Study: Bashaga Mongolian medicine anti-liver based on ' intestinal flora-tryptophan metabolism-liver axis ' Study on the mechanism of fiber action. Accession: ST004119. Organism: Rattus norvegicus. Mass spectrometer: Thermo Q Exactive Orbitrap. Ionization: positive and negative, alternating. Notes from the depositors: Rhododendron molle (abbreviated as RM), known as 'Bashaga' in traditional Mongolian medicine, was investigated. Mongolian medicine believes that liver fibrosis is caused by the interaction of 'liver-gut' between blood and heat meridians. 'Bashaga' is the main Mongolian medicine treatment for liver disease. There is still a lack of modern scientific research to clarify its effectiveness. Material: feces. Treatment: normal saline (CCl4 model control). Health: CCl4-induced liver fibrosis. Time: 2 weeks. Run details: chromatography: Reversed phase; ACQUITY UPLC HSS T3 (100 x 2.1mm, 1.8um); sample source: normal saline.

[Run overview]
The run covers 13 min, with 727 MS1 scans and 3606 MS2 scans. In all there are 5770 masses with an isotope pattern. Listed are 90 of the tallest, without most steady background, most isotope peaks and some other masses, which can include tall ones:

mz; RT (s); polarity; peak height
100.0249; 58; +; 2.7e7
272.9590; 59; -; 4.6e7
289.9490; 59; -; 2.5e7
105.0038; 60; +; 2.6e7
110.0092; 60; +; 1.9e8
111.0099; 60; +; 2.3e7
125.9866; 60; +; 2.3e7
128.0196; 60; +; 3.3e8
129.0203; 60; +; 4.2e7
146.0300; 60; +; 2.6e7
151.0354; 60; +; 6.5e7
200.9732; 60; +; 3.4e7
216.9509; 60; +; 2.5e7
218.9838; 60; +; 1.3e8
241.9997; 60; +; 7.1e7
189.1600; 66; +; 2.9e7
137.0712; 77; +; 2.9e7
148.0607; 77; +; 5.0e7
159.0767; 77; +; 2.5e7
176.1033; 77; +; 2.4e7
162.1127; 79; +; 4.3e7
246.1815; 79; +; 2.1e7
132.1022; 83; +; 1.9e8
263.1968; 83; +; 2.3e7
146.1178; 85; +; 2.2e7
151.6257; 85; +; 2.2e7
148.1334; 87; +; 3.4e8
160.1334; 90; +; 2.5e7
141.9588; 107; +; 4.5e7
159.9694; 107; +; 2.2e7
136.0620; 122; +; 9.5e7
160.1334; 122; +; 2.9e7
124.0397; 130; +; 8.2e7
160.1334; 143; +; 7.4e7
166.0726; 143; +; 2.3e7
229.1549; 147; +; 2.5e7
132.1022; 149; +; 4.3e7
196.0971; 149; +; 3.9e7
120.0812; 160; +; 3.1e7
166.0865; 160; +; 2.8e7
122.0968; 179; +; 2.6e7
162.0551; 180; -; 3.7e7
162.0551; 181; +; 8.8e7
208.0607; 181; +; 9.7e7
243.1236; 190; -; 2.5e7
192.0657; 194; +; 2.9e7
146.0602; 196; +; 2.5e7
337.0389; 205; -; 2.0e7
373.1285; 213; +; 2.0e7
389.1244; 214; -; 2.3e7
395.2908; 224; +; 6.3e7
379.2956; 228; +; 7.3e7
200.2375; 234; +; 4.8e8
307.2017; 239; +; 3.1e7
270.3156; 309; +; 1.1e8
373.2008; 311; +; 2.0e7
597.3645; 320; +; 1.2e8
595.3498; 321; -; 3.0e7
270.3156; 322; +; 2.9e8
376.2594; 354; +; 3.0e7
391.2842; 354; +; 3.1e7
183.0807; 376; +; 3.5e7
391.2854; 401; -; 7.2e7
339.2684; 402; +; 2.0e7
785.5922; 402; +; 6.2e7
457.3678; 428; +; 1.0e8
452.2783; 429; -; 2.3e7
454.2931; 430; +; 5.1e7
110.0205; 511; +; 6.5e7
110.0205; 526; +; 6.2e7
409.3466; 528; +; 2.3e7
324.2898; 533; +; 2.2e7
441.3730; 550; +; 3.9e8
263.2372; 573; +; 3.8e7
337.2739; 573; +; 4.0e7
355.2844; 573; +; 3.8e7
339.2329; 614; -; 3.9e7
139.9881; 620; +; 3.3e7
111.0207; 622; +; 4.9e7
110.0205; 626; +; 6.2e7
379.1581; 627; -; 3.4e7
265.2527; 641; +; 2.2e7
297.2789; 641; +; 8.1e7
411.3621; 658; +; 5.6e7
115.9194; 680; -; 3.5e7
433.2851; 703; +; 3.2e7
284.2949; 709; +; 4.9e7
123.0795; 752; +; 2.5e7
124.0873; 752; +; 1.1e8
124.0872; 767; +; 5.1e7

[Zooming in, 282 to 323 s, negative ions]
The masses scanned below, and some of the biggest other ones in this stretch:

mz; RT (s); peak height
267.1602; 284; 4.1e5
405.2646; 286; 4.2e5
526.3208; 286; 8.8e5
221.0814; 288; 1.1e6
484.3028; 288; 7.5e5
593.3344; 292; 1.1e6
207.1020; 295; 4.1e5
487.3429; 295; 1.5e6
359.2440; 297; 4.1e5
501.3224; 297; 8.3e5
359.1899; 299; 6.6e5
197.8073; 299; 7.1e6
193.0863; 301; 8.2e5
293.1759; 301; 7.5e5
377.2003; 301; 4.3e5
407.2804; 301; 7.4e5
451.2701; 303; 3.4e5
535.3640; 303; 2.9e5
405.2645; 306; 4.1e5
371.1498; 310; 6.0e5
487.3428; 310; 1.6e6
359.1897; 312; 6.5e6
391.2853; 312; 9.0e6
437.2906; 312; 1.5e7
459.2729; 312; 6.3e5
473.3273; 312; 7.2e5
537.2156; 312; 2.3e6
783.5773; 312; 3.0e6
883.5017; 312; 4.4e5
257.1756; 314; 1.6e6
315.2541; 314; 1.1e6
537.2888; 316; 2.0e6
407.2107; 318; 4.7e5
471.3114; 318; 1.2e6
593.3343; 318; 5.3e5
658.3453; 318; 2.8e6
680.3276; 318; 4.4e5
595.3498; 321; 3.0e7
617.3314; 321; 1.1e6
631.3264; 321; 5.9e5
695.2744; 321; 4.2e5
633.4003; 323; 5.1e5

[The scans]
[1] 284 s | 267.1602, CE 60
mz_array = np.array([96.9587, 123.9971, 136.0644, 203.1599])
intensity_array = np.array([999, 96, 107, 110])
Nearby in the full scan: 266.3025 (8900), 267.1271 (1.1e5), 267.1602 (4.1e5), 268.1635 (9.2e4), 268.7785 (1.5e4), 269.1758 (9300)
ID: Ion formula probably C15H23O4-. Much of the strong signal is not assigned to this ion.

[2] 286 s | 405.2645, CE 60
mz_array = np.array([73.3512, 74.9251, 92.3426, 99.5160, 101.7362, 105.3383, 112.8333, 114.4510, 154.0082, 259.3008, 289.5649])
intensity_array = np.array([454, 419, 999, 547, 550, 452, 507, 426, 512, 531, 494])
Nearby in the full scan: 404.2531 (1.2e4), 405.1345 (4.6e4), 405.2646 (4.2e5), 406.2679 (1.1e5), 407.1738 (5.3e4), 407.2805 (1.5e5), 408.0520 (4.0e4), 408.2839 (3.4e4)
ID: Ion formula probably C24H37O5-. Much of the strong signal is not assigned to this ion.

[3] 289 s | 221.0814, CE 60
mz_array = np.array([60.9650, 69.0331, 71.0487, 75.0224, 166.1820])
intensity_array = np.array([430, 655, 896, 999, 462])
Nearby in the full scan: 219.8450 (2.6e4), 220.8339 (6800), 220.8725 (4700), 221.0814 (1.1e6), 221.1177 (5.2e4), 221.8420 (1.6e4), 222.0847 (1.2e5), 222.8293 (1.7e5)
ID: C12H13O4-; most likely C12H14O4 as [M-H]-. No structure assigned. Much of the strong signal is not assigned to this ion.

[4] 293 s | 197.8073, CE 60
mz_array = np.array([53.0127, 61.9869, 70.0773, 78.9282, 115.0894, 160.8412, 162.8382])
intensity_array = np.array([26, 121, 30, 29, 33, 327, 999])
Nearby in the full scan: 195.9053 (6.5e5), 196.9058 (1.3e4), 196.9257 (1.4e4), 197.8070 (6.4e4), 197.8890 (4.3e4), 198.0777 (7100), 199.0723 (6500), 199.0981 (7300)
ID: Likely inorganic or metal-containing ion. A better scan would help confirm this. Confidence 0.78.

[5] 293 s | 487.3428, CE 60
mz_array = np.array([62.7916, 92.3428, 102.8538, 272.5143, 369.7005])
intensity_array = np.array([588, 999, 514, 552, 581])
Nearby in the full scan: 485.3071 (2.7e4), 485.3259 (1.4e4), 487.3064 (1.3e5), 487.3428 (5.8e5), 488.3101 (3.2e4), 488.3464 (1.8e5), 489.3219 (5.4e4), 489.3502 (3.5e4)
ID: Ion formula probably C30H47O5-. A better scan would help confirm this. Much of the strong signal is not assigned to this ion.

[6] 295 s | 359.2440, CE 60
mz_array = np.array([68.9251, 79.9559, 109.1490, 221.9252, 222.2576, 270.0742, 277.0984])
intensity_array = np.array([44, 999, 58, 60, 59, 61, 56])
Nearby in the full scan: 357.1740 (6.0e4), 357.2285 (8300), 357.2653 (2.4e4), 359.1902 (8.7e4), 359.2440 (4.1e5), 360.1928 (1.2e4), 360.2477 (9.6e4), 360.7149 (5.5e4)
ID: Ion formula probably C19H35O6-. Another ion of the same compound would help confirm this. Much of the strong signal is not assigned to this ion.

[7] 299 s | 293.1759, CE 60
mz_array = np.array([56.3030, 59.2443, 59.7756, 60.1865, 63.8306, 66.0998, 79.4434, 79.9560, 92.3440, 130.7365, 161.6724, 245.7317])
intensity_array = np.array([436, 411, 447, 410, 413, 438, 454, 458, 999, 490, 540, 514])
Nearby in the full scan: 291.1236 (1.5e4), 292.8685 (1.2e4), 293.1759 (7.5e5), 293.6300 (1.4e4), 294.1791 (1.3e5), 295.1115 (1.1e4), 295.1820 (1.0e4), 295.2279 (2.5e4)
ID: The ion is C17H25O4-. Much of the strong signal is not assigned to this ion.

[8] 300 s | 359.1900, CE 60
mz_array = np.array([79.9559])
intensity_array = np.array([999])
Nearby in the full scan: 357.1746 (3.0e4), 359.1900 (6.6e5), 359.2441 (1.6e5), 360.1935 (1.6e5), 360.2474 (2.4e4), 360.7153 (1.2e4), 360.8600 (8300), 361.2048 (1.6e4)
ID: Ion formula probably C18H31O5S-. Another ion of the same compound would help confirm this.

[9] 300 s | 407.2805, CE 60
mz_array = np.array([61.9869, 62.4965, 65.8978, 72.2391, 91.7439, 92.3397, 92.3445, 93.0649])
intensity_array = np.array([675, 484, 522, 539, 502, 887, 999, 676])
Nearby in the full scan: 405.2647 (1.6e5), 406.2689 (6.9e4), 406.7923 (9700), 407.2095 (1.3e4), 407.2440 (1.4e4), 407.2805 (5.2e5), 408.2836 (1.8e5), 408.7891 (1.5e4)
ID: Ion formula probably C24H39O5-. Much of the strong signal is not assigned to this ion.

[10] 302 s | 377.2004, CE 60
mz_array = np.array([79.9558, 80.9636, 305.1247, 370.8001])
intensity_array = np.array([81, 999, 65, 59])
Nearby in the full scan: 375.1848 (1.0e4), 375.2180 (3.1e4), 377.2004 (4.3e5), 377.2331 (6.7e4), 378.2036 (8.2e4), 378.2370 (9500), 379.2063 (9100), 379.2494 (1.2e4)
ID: Ion formula probably C18H33O6S-. Much of the strong signal is not assigned to this ion.

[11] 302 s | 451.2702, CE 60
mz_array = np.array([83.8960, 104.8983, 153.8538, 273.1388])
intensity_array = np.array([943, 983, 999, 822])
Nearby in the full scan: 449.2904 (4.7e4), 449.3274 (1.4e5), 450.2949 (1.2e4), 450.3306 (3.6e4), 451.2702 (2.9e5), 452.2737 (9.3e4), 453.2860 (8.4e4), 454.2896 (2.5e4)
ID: Ion formula probably C25H39O7-. Much of the strong signal is not assigned to this ion.

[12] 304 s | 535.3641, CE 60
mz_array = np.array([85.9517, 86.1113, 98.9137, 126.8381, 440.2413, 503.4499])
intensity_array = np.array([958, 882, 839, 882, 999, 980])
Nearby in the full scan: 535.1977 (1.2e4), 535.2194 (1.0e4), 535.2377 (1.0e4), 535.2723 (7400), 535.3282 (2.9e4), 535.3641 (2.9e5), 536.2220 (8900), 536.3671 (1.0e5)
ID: Ion formula probably C31H51O7-. Much of the strong signal is not assigned to this ion.

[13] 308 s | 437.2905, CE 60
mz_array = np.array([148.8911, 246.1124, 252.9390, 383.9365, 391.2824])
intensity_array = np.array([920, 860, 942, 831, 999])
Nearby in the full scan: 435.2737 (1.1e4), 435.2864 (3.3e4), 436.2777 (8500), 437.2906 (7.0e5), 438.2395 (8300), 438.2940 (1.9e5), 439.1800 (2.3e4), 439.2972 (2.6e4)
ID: Ion formula probably C25H41O6-. Much of the strong signal is not assigned to this ion.

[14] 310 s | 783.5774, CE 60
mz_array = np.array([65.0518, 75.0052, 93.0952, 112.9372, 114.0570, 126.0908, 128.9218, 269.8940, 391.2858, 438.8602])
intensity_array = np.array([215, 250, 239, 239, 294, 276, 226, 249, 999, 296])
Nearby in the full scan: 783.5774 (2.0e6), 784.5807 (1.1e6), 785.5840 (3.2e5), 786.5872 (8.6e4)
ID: Comes out with scan 13, and the two masses fit one molecule, C24H40O4, as [M+HCOO]- there and [2M-H]- here. The ion is then C48H79O8-.

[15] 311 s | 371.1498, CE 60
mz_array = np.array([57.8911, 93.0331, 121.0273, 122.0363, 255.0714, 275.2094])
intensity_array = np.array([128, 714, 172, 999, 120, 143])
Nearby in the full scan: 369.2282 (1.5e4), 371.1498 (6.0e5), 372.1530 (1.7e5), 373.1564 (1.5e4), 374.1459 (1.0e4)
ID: C21H23O6-; most likely C21H24O6 as [M-H]-. No structure assigned.

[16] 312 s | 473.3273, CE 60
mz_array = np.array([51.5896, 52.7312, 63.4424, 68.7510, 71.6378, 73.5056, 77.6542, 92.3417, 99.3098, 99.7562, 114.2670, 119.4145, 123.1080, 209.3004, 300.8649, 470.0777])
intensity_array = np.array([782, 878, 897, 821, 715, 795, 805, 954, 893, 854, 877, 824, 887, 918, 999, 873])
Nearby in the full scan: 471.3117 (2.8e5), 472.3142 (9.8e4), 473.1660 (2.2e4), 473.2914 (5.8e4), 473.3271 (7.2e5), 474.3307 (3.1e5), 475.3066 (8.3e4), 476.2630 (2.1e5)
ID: Ion formula probably C29H45O5-. Much of the strong signal is not assigned to this ion.

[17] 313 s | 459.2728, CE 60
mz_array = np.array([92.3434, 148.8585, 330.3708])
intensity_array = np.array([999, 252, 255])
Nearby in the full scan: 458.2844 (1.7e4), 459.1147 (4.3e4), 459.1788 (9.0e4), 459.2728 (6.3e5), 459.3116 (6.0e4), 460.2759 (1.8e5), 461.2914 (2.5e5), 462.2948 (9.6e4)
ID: Comes out with scan 13, and together they fit one molecule, C24H40O4, as [M+HCOO]- there and [M-H+HCOONa]- here. The ion is then C25H40NaO6-.

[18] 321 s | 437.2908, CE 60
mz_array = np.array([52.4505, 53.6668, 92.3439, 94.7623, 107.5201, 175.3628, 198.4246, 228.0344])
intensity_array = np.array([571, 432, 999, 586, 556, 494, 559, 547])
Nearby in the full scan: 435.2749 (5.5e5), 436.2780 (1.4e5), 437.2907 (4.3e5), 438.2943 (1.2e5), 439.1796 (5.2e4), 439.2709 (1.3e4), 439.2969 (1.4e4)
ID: Ion formula probably C25H41O6-. A better scan would help confirm this. Much of the strong signal is not assigned to this ion.

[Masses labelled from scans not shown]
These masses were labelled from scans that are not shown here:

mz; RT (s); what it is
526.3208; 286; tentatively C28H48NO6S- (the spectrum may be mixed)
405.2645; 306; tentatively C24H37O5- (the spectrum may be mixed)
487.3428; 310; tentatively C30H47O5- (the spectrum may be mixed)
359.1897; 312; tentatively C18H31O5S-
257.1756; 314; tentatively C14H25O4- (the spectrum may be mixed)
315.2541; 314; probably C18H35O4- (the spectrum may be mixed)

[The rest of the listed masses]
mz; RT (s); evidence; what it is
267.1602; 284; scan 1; tentatively C15H23O4- (the spectrum may be mixed)
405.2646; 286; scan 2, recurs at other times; tentatively C24H37O5- (the spectrum may be mixed) (perhaps background, or a peak's tail)
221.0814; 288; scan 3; probably C12H14O4 [M-H]- (the spectrum may be mixed)
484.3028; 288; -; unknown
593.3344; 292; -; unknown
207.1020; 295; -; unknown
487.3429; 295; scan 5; tentatively C30H47O5- (the spectrum may be mixed)
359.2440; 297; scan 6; tentatively C19H35O6- (the spectrum may be mixed)
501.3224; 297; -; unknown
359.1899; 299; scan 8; tentatively C18H31O5S-
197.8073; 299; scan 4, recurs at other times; probably an inorganic or metal-containing ion (perhaps background, or a peak's tail)
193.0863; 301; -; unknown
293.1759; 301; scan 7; probably C17H25O4- (the spectrum may be mixed)
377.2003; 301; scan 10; tentatively C18H33O6S- (the spectrum may be mixed)
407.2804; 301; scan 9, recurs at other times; tentatively C24H39O5- (the spectrum may be mixed) (perhaps background, or a peak's tail)
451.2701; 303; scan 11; tentatively C25H39O7- (the spectrum may be mixed)
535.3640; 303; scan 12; tentatively C31H51O7- (the spectrum may be mixed)
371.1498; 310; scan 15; probably C21H24O6 [M-H]-
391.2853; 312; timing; probably [M-H]- of the molecule that gives 437.2906 (tentatively C24H40O4)
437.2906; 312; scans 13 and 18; tentatively C25H41O6- (the spectrum may be mixed), which with 391.2853, 459.2729 and 783.5773 fits [M+HCOO]- of C24H40O4
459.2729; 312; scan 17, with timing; probably [M-H+HCOONa]- of the molecule that gives 437.2906 (tentatively C24H40O4)
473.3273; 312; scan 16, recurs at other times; tentatively C29H45O5- (the spectrum may be mixed) (perhaps background, or a peak's tail)
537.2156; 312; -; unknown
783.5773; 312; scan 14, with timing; probably [2M-H]- of the molecule that gives 437.2906 (tentatively C24H40O4)
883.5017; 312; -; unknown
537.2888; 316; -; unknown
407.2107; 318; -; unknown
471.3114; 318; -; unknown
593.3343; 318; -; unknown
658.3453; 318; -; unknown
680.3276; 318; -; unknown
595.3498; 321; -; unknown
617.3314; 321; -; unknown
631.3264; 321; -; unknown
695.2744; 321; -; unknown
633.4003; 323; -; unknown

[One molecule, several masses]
- At 312 s, 4 masses probably come from one molecule, C24H40O4: 437.2906 [M+HCOO]-, 391.2853 [M-H]-, 459.2729 [M-H+HCOONa]- and 783.5773 [2M-H]-.